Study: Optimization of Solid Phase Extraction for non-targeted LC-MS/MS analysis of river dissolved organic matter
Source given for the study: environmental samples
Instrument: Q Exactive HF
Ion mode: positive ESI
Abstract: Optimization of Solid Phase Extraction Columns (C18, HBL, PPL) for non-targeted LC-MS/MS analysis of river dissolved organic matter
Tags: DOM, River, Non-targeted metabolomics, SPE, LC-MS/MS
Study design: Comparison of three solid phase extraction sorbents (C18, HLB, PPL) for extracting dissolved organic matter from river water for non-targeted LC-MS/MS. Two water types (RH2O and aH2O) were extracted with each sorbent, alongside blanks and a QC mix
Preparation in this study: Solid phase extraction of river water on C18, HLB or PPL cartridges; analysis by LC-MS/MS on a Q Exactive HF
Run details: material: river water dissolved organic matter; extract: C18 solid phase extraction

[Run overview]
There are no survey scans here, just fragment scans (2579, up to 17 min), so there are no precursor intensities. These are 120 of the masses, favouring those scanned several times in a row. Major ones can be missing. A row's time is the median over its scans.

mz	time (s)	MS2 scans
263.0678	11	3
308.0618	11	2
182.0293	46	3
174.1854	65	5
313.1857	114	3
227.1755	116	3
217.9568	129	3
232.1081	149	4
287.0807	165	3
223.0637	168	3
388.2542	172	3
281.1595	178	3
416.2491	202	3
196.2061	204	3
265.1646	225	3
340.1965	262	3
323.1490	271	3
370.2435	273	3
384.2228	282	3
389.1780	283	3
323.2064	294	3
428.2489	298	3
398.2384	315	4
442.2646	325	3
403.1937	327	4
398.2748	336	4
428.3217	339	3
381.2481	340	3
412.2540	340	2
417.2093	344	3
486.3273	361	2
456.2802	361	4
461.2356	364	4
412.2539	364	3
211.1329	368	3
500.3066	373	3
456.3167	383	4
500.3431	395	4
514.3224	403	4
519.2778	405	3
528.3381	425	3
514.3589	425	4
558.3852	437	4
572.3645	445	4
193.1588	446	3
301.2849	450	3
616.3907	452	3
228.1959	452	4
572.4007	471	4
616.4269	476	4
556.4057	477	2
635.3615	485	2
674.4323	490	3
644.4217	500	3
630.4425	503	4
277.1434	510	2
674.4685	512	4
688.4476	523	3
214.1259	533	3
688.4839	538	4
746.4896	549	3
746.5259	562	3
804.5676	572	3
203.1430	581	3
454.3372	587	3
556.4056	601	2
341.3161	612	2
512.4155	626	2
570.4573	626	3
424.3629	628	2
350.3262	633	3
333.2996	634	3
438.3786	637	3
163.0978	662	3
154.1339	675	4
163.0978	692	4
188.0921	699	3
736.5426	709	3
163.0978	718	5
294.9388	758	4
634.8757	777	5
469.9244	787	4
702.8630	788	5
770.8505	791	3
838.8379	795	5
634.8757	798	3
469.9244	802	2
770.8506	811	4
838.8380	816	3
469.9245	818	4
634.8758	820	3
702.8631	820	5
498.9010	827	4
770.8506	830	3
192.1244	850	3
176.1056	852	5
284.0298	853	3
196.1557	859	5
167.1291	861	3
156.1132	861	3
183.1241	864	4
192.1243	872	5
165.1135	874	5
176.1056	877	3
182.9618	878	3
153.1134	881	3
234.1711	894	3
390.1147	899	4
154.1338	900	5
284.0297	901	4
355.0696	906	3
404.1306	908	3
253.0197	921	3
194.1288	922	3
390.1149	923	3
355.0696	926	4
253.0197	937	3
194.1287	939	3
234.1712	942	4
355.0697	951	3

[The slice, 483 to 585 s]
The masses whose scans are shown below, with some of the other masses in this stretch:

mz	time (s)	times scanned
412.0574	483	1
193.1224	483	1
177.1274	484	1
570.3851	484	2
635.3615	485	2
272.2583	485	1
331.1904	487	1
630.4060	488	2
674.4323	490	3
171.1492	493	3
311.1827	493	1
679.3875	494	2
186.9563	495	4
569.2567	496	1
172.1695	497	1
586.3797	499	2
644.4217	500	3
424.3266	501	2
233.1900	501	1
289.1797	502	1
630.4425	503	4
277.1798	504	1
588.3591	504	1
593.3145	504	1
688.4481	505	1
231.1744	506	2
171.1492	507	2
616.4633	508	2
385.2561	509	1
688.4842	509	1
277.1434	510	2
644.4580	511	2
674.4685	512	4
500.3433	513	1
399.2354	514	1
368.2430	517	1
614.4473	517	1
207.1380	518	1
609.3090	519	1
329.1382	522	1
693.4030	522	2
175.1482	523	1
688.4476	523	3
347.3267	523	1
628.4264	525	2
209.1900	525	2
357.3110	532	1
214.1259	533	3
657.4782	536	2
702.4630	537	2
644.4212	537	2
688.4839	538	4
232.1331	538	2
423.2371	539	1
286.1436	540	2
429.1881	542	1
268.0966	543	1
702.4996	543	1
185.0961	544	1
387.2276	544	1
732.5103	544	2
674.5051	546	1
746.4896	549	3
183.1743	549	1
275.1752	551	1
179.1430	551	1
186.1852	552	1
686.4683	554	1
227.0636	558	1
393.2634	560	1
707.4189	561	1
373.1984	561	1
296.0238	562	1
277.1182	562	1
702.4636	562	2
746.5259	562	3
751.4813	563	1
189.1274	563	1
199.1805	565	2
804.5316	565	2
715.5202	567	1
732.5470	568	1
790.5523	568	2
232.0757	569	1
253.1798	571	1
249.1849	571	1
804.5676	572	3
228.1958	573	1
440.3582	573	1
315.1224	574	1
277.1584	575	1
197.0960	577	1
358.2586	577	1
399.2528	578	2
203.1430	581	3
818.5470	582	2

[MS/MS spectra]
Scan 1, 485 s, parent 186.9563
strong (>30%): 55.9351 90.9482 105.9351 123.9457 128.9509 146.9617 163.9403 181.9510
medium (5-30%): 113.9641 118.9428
Reads as inorganic or metal-containing ion.

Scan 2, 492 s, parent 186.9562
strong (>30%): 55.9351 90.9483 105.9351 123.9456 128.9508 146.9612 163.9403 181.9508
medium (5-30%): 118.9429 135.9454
Reads as inorganic or metal-containing ion.

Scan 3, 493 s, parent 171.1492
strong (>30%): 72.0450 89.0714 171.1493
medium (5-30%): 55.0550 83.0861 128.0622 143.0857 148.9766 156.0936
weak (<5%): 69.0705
Ion C9H19N2O+, likely [M+H]+ of C9H18N2O; structure open.
Possible structures for C9H18N2O [M+H]+ (probability): 3-Cyclohexyl-1,1-dimethylurea, CN(C)C(=O)NC1CCCCC1, p=0.24 | something else, p=0.76
Assigned peaks: 55.0550 C4H7+ (C5H12N2O lost) | 72.0450 C3H6NO+ (C6H13N lost) | 83.0861 C6H11+ (C3H8N2O lost) | 89.0714 C3H9N2O+ (C6H10 lost) | 171.1493 precursor

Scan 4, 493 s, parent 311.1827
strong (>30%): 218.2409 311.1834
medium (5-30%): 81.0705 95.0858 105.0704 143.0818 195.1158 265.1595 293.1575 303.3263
Fragments with one fitting formula: 105.0704 C8H9+, 95.0858 C7H11+.

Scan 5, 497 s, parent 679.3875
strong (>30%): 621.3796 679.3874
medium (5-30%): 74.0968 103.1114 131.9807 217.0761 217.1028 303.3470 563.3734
Fragments with one fitting formula: 103.1114 C6H15O+, 74.0968 C4H12N+.

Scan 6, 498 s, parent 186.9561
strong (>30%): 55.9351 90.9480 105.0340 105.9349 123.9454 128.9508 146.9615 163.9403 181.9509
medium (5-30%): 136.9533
Reads as inorganic or metal-containing ion.

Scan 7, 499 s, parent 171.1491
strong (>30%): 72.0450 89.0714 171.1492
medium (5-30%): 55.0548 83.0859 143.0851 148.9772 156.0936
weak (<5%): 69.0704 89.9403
Ion C9H19N2O+, likely [M+H]+ of C9H18N2O; structure open.
Possible structures for C9H18N2O [M+H]+ (probability): 3-Cyclohexyl-1,1-dimethylurea, CN(C)C(=O)NC1CCCCC1, p=0.24 | something else, p=0.76
Assigned peaks: 55.0548 C4H7+ (C5H12N2O lost) | 69.0704 C5H9+ (C4H10N2O lost) | 72.0450 C3H6NO+ (C6H13N lost) | 83.0859 C6H11+ (C3H8N2O lost) | 89.0714 C3H9N2O+ (C6H10 lost) | 171.1492 precursor

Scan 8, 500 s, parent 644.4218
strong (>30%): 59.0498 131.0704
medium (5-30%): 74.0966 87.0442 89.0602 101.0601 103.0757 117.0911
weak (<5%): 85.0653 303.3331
Ion C30H62NO13+, likely [M+NH4]+ of C30H58O13; structure open.
Assigned peaks: 59.0498 C3H7O+ | 87.0442 C4H7O2+ | 89.0602 C4H9O2+ | 101.0601 C5H9O2+ | 103.0757 C5H11O2+ | 117.0911 C6H13O2+ | 131.0704 C6H11O3+

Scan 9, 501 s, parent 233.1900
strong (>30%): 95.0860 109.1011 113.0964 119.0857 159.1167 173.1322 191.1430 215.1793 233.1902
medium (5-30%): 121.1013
Ion formula C16H25O+; adduct and structure open.
Assigned peaks: 95.0860 C7H11+ (C9H14O lost) | 109.1011 C8H13+ (C8H12O lost) | 113.0964 C7H13O+ (C9H12 lost) | 119.0857 C9H11+ (C7H14O lost) | 121.1013 C9H13+ (C7H12O lost) | 159.1167 C12H15+ (C4H10O lost) | 173.1322 C13H17+ (C3H8O lost) | 191.1430 C13H19O+ (C3H6 lost) | 215.1793 C16H23+ (H2O lost) | 233.1902 precursor

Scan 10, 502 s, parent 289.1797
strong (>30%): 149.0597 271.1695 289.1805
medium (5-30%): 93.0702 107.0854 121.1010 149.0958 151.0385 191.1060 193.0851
Ion formula C18H25O3+; adduct and structure open.
Assigned peaks: 93.0702 C7H9+ (C11H16O3 lost) | 107.0854 C8H11+ (C10H14O3 lost) | 121.1010 C9H13+ (C9H12O3 lost) | 149.0597 C9H9O2+ (C9H16O lost) | 149.0958 C10H13O+ (C8H12O2 lost) | 151.0385 C8H7O3+ (C10H18 lost) | 191.1060 C12H15O2+ (C6H10O lost) | 193.0851 C11H13O3+ (C7H12 lost) | 271.1695 C18H23O2+ (H2O lost) | 289.1805 precursor

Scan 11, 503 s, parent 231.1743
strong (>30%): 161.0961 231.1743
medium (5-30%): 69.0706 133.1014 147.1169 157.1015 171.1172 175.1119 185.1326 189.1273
Ion formula C16H23O+; adduct and structure open.
Assigned peaks: 69.0706 C5H9+ (C11H14O lost) | 133.1014 C10H13+ (C6H10O lost) | 147.1169 C11H15+ (C5H8O lost) | 157.1015 C12H13+ (C4H10O lost) | 161.0961 C11H13O+ (C5H10 lost) | 171.1172 C13H15+ (C3H8O lost) | 175.1119 C12H15O+ (C4H8 lost) | 185.1326 C14H17+ (C2H6O lost) | 189.1273 C13H17O+ (C3H6 lost) | 231.1743 precursor

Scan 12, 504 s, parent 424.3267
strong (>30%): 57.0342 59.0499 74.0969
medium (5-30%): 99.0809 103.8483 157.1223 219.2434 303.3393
Best ion formula, uncertain: C21H46NO7+.
Assigned peaks: 57.0342 C3H5O+ | 59.0499 C3H7O+ | 99.0809 C6H11O+ | 157.1223 C9H17O2+

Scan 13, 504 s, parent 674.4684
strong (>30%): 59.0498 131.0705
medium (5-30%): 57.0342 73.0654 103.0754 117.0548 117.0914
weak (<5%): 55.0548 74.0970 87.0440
Best ion formula, uncertain: C32H68NO13+.
Possible structures for C32H64O13 [M+NH4]+ (probability): CC(O)COC(C)COC(C)COC(C)COC(C)COC(C)COC(C)COC(C)COC(C)COC(C)COCC(=O)O (in silico), p=0.13 | something else, p=0.87
Assigned peaks: 57.0342 C3H5O+ | 59.0498 C3H7O+ | 73.0654 C4H9O+ | 103.0754 C5H11O2+ | 117.0548 C5H9O3+ | 117.0914 C6H13O2+ | 131.0705 C6H11O3+

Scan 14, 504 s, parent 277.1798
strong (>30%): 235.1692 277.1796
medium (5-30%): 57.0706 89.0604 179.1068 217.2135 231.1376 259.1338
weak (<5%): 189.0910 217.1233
Ion formula C17H25O3+; adduct and structure open.
Assigned peaks: 57.0706 C4H9+ | 179.1068 C11H15O2+ (C6H10O lost) | 189.0910 C12H13O2+ (C5H12O lost) | 217.1233 C14H17O2+ (C3H8O lost) | 231.1376 C15H19O2+ (C2H6O lost) | 235.1692 C15H23O2+ (C2H2O lost) | 277.1796 precursor

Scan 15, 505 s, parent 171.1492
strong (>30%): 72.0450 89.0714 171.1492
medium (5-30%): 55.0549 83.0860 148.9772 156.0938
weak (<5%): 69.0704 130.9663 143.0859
Ion C9H19N2O+, likely [M+H]+ of C9H18N2O; structure open.
Possible structures for C9H18N2O [M+H]+ (probability): 3-Cyclohexyl-1,1-dimethylurea, CN(C)C(=O)NC1CCCCC1, p=0.24 | something else, p=0.76
Assigned peaks: 55.0549 C4H7+ (C5H12N2O lost) | 72.0450 C3H6NO+ (C6H13N lost) | 83.0860 C6H11+ (C3H8N2O lost) | 89.0714 C3H9N2O+ (C6H10 lost) | 171.1492 precursor

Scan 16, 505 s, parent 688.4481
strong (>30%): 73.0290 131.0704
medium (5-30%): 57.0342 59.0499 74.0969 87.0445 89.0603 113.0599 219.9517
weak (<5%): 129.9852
Best ion formula, uncertain: C32H66NO14+.
Possible structures for C32H62O14 [M+NH4]+ (probability): CC(C)(C)OC(=O)CCOCCOCCOCCOCCOCCOCCOCCOCCOCCOCCC(=O)OC(C)(C)C, p=0.16 | something else, p=0.84
Assigned peaks: 57.0342 C3H5O+ | 59.0499 C3H7O+ | 73.0290 C3H5O2+ | 87.0445 C4H7O2+ | 89.0603 C4H9O2+ | 113.0599 C6H9O2+ | 131.0704 C6H11O3+

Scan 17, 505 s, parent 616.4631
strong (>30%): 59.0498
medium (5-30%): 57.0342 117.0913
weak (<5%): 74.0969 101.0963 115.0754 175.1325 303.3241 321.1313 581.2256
Likely PPG (10), CC(O)COC(C)COC(C)COC(C)COC(C)COC(C)COC(C)COC(C)COC(C)COC(C)CO (C30H62O11, [M+NH4]+). Class: Organooxygen compounds.
Possible structures for C30H62O11 [M+NH4]+ (probability): PPG (10), CC(O)COC(C)COC(C)COC(C)COC(C)COC(C)COC(C)COC(C)COC(C)COC(C)CO, p=0.80 | CC(O)COC(C)COC(C)COC(C)COC(C)COCC(C)OCC(C)OCC(C)OCC(C)OCC(C)O, p=0.06 | something else, p=0.14
Assigned peaks: 57.0342 C3H5O+ | 59.0498 C3H7O+ | 115.0754 C6H11O2+ | 117.0913 C6H13O2+ | 175.1325 C9H19O3+

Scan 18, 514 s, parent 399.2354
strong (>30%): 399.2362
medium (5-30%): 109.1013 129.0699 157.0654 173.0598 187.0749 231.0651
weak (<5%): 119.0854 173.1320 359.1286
Fragments with one fitting formula: 129.0699 C10H9+, 119.0854 C9H11+, 109.1013 C8H13+.

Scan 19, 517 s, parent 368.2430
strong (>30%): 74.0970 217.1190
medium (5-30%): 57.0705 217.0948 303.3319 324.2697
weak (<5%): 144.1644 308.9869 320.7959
Best ion formula, uncertain: C20H34NO5+.
Assigned peaks: 57.0705 C4H9+ | 74.0970 C4H12N+

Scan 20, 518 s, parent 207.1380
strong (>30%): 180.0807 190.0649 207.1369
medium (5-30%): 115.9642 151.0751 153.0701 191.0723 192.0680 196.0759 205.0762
Best ion formula, uncertain: C13H19O2+. This spectrum alone may not be enough to confirm it.

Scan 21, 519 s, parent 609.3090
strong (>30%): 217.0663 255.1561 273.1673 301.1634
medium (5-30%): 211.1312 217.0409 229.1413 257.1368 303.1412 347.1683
Ion C26H50NaO14+, likely [M+Na]+ of C26H50O14; structure open. Another ion of the same compound would help confirm this.
Assigned peaks: 211.1312 C10H20NaO3+ | 229.1413 C10H22NaO4+ | 255.1561 C12H24NaO4+ | 257.1368 C11H22NaO5+ | 273.1673 C12H26NaO5+ | 301.1634 C13H26NaO6+ | 303.1412 C12H24NaO7+ | 347.1683 C14H28NaO8+

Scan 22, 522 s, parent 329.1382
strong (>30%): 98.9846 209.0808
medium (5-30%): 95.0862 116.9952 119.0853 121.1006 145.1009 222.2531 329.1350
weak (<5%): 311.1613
Fragments with one fitting formula: 145.1009 C11H13+, 119.0853 C9H11+.

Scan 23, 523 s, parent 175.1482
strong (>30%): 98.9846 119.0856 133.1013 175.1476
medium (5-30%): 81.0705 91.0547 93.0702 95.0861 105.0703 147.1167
Ion formula C13H19+; adduct and structure open.
Possible structures for C13H20O [M+H-H2O]+ (probability): Ionone, CC(=O)C=CC1C(C)=CCCC1(C)C, p=0.10 | 2,4,7-Tridecatrienal, CCCCCC=CCC=CC=CC=O, p=0.06 | CCC=CC=CC=CC=CC(O)CC (in silico), p=0.04 | 6-prop-1-en-2-yl-2,3,4,4a,5,6,7,8-octahydronaphthalen-2-ol, C=C(C)C1CCC2=CC(O)CCC2C1, p=0.04 | C=CC=CCC(O)C=CC=CCCC (in silico), p=0.03 | something else, p=0.73
Assigned peaks: 81.0705 C6H9+ (C7H10 lost) | 91.0547 C7H7+ (C6H12 lost) | 93.0702 C7H9+ (C6H10 lost) | 95.0861 C7H11+ (C6H8 lost) | 105.0703 C8H9+ (C5H10 lost) | 119.0856 C9H11+ (C4H8 lost) | 133.1013 C10H13+ (C3H6 lost) | 147.1167 C11H15+ (C2H4 lost) | 175.1476 precursor

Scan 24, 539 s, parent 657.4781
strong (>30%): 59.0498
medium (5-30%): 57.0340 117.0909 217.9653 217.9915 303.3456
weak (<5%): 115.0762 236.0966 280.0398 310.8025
Likely PPG (11), CC(O)COC(C)COC(C)COC(C)COC(C)COC(C)COC(C)COC(C)COC(C)COC(C)COC(C)CO (C33H68O12, [M+H]+). Class: Organooxygen compounds.
Possible structures for C33H68O12 [M+H]+ (probability): PPG (11), CC(O)COC(C)COC(C)COC(C)COC(C)COC(C)COC(C)COC(C)COC(C)COC(C)COC(C)CO, p=0.89 | something else, p=0.11
Assigned peaks: 57.0340 C3H5O+ | 59.0498 C3H7O+ | 115.0762 C6H11O2+ | 117.0909 C6H13O2+

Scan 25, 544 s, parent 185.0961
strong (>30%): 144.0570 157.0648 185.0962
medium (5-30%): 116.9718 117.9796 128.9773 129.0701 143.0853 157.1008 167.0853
Ion C13H13O+, likely [M+H]+ of C13H12O; structure open. Class: Naphthalenes.
Possible structures for C13H12O [M+H]+ (probability): 1-prop-2-enoxynaphthalene, C=CCOc1cccc2ccccc12, p=0.06 | 2-prop-2-enoxynaphthalene, C=CCOc1ccc2ccccc2c1, p=0.05 | something else, p=0.89
Assigned peaks: 129.0701 C10H9+ (C3H4O lost) | 143.0853 C11H11+ (C2H2O lost) | 144.0570 C10H8O+• | 157.0648 C11H9O+ (C2H4 lost) | 157.1008 C12H13+ (CO lost) | 167.0853 C13H11+ (H2O lost) | 185.0962 precursor

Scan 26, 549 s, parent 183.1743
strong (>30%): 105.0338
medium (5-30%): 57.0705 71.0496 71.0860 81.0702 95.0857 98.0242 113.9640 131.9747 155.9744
Ion C12H23O+, likely [M+H]+ of C12H22O; structure open. Much of the strong signal is not assigned to this ion.

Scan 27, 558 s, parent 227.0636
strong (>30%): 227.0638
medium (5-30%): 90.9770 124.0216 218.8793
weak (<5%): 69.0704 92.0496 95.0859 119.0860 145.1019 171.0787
Unknown.

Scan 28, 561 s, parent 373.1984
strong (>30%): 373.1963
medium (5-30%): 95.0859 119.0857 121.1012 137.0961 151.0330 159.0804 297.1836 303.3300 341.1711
Fragments with one fitting formula: 137.0961 C9H13O+, 121.1012 C9H13+, 119.0857 C9H11+, 95.0859 C7H11+.

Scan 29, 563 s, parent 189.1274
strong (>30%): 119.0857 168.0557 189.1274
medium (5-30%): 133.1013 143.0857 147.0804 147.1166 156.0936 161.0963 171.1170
Ion formula C13H17O+; adduct and structure open.
Assigned peaks: 119.0857 C9H11+ (C4H6O lost) | 133.1013 C10H13+ (C3H4O lost) | 143.0857 C11H11+ (C2H6O lost) | 147.0804 C10H11O+ (C3H6 lost) | 147.1166 C11H15+ (C2H2O lost) | 156.0936 C12H12+• | 161.0963 C11H13O+ (C2H4 lost) | 171.1170 C13H15+ (H2O lost) | 189.1274 precursor

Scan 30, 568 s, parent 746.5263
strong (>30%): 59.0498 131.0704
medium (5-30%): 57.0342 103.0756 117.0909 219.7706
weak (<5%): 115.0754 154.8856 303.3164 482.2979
Ion C36H76NO14+, likely [M+NH4]+ of C36H72O14; structure open. Class: Organooxygen compounds.
Possible structures for C36H72O14 [M+NH4]+ (probability): CC(O)COC(C)COC(C)COC(C)COC(C)COC(C)COC(C)COC(C)COC(C)COC(C)COC(C)COCCC(=O)O, p=0.15 | something else, p=0.85
Assigned peaks: 57.0342 C3H5O+ | 59.0498 C3H7O+ | 103.0756 C5H11O2+ | 117.0909 C6H13O2+ | 131.0704 C6H11O3+

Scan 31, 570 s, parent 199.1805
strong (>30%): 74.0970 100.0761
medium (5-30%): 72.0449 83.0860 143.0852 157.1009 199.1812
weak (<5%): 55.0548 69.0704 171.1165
Ion C11H23N2O+, likely [M+H]+ of C11H22N2O; structure open. Class: Organic carbonic acids and derivatives.
Possible structures for C11H22N2O [M+H]+ (probability): 3-cyclohexyl-1,1-diethylurea, CCN(CC)C(=O)NC1CCCCC1, p=0.20 | something else, p=0.80
Assigned peaks: 72.0449 C3H6NO+ (C8H17N lost) | 74.0970 C4H12N+ (C7H11NO lost) | 83.0860 C6H11+ (C5H12N2O lost) | 100.0761 C5H10NO+ (C6H13N lost) | 199.1812 precursor

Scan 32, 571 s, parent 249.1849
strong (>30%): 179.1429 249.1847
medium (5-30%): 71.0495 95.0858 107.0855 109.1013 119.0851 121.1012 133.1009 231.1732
Ion formula C16H25O2+; adduct and structure open.
Assigned peaks: 71.0495 C4H7O+ (C12H18O lost) | 95.0858 C7H11+ (C9H14O2 lost) | 107.0855 C8H11+ (C8H14O2 lost) | 109.1013 C8H13+ (C8H12O2 lost) | 119.0851 C9H11+ (C7H14O2 lost) | 121.1012 C9H13+ (C7H12O2 lost) | 133.1009 C10H13+ (C6H12O2 lost) | 179.1429 C12H19O+ (C4H6O lost) | 249.1847 precursor

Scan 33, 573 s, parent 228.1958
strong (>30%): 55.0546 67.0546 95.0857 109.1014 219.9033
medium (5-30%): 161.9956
Ion formula C13H26NO2+; adduct and structure open.
Assigned peaks: 55.0546 C4H7+ (C9H19NO2 lost) | 67.0546 C5H7+ (C8H19NO2 lost) | 95.0857 C7H11+ (C6H15NO2 lost) | 109.1014 C8H13+ (C5H13NO2 lost)

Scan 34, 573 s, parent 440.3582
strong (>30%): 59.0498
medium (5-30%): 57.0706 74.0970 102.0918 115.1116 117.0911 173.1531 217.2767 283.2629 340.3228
Ion C22H50NO7+, likely [M+NH4]+ of C22H46O7; structure open.
Possible structures for C22H46O7 [M+NH4]+ (probability): CCCCOCC(C)OCC(C)OCC(C)OCC(C)OCC(C)OCC(C)O, p=0.44 | CCCCOC(C)COC(C)COC(C)COC(C)COC(C)COC(C)CO, p=0.14 | CC(C)COC(C)COC(C)COC(C)COC(C)COC(C)COC(C)CO, p=0.05 | something else, p=0.37
Assigned peaks: 57.0706 C4H9+ | 59.0498 C3H7O+ | 115.1116 C7H15O+ | 117.0911 C6H13O2+ | 173.1531 C10H21O2+

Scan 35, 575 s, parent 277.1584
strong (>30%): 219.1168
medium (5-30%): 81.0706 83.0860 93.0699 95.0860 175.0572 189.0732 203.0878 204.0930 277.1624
Best ion formula, uncertain: C20H21O+.
Assigned peaks: 81.0706 C6H9+ (C14H12O lost) | 83.0860 C6H11+ (C14H10O lost) | 93.0699 C7H9+ (C13H12O lost) | 95.0860 C7H11+ (C13H10O lost) | 204.0930 C16H12+• | 219.1168 C17H15+ (C3H6O lost)

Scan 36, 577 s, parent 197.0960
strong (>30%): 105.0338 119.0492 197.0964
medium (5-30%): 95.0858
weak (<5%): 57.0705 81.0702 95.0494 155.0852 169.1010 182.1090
Ion formula C14H13O+; adduct and structure open. Class: Benzene and substituted derivatives.
Assigned peaks: 105.0338 C7H5O+ (C7H8 lost) | 119.0492 C8H7O+ (C6H6 lost) | 197.0964 precursor

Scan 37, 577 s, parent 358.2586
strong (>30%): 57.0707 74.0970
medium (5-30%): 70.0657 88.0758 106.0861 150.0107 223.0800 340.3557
Best ion formula, uncertain: C19H36NO5+.
Assigned peaks: 57.0707 C4H9+ | 70.0657 C4H8N+ | 74.0970 C4H12N+ | 88.0758 C4H10NO+ | 106.0861 C4H12NO2+

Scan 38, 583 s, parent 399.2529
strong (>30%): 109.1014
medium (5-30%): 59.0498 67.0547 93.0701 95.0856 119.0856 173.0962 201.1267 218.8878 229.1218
Ion formula C25H35O4+; adduct and structure open. Class: Prenol lipids.
Assigned peaks: 59.0498 C3H7O+ | 67.0547 C5H7+ | 93.0701 C7H9+ | 95.0856 C7H11+ | 109.1014 C8H13+ | 119.0856 C9H11+ | 173.0962 C12H13O+ | 201.1267 C14H17O+ (C11H18O3 lost) | 229.1218 C15H17O2+ (C10H18O2 lost)

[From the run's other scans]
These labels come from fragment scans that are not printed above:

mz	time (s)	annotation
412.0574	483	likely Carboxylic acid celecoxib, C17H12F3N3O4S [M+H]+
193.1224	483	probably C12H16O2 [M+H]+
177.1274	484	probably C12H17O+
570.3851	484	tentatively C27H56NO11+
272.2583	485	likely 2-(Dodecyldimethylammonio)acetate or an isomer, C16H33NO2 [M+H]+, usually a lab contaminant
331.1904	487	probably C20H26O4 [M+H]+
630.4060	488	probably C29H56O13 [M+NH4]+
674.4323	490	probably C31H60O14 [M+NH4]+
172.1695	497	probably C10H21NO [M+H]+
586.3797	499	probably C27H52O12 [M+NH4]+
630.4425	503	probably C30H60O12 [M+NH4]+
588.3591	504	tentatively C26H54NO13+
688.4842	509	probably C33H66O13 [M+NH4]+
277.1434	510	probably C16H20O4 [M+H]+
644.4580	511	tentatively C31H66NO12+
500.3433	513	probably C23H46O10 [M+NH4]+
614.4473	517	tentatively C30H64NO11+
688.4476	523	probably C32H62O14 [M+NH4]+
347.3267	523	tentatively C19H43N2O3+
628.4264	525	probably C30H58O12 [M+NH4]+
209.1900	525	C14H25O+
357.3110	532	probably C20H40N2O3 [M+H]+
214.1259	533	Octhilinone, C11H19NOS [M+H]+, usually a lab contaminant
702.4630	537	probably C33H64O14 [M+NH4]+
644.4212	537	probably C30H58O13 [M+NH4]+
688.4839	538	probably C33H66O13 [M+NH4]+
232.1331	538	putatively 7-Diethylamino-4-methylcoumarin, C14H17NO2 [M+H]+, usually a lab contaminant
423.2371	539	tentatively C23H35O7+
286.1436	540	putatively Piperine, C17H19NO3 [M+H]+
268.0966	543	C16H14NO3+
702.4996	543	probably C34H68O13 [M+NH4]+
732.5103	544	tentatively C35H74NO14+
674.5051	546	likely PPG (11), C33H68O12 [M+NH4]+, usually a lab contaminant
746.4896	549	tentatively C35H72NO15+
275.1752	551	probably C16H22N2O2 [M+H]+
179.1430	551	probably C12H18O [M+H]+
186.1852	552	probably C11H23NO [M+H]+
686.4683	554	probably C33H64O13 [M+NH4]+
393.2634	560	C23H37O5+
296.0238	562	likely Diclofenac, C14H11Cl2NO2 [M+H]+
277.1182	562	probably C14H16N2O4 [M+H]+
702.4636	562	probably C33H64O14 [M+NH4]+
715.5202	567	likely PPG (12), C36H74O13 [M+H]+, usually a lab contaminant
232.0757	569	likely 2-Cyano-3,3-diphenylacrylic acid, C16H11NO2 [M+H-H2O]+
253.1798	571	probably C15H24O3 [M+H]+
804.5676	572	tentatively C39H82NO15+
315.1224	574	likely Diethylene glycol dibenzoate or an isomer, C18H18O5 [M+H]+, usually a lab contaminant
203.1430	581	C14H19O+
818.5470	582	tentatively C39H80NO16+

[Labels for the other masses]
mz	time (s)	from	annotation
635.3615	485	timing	probably [M+Na]+ of the molecule that gives 630.4060 (C29H56O13)
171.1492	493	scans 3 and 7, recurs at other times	probably C9H18N2O [M+H]+ (perhaps background, or a peak's tail)
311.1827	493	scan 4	unassigned
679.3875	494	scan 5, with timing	probably [M+Na]+ of the molecule that gives 674.4323 (C31H60O14)
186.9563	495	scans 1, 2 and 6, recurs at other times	probably an inorganic or metal-containing ion (perhaps background, or a peak's tail)
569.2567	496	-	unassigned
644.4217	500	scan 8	probably C30H58O13 [M+NH4]+
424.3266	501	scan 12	tentatively C21H46NO7+
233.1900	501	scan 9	C16H25O+
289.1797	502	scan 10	C18H25O3+
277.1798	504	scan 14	C17H25O3+
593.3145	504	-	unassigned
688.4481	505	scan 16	tentatively C32H66NO14+
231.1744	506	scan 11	C16H23O+
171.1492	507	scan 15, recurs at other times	probably C9H18N2O [M+H]+ (perhaps background, or a peak's tail)
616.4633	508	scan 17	likely PPG (10), C30H62O11 [M+NH4]+, usually a lab contaminant
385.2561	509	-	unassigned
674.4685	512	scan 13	tentatively C32H68NO13+
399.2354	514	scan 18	unassigned
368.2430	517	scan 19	tentatively C20H34NO5+
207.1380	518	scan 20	tentatively C13H19O2+
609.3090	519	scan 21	probably C26H50O14 [M+Na]+
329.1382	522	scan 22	unassigned
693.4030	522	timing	probably [M+Na]+ of the molecule that gives 688.4476 (C32H62O14)
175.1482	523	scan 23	C13H19+
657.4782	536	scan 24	likely PPG (11), C33H68O12 [M+H]+, usually a lab contaminant
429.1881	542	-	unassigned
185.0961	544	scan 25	probably C13H12O [M+H]+
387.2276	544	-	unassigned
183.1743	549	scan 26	probably C12H22O [M+H]+ (the spectrum may be mixed)
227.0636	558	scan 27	unassigned
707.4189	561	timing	probably [M+Na]+ of the molecule that gives 702.4636 (C33H64O14)
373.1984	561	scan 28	unassigned
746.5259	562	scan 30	probably C36H72O14 [M+NH4]+
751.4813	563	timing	probably [M+Na]+ of the molecule that gives 746.5259 (C36H72O14)
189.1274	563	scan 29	C13H17O+
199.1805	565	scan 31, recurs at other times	probably C11H22N2O [M+H]+ (perhaps background, or a peak's tail)
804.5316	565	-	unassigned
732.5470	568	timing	probably [M+NH4]+ of the molecule that gives 715.5202 (likely PPG (12)), usually a lab contaminant
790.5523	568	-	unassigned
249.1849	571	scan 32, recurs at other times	C16H25O2+ (perhaps background, or a peak's tail)
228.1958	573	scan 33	C13H26NO2+
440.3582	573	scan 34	probably C22H46O7 [M+NH4]+, in a PEG-type series, so probably a contaminant
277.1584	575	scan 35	tentatively C20H21O+
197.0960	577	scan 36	C14H13O+
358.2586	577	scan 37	tentatively C19H36NO5+
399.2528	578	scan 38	C25H35O4+

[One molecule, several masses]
- At 488 s, 2 masses probably come from one molecule, C29H56O13: 630.4060 [M+NH4]+ and 635.3615 [M+Na]+.
- At 490 s, 2 masses probably come from one molecule, C31H60O14: 674.4323 [M+NH4]+ and 679.3875 [M+Na]+.
- At 523 s, 2 masses probably come from one molecule, C32H62O14: 688.4476 [M+NH4]+ and 693.4030 [M+Na]+.
- At 562 s, 2 masses probably come from one molecule, C33H64O14: 702.4636 [M+NH4]+ and 707.4189 [M+Na]+.
- At 562 s, 2 masses probably come from one molecule, C36H72O14: 746.5259 [M+NH4]+ and 751.4813 [M+Na]+.
- At 567 s, 2 masses probably come from one molecule, likely PPG (12) (C36H74O13), usually a lab contaminant: 715.5202 [M+H]+ and 732.5470 [M+NH4]+.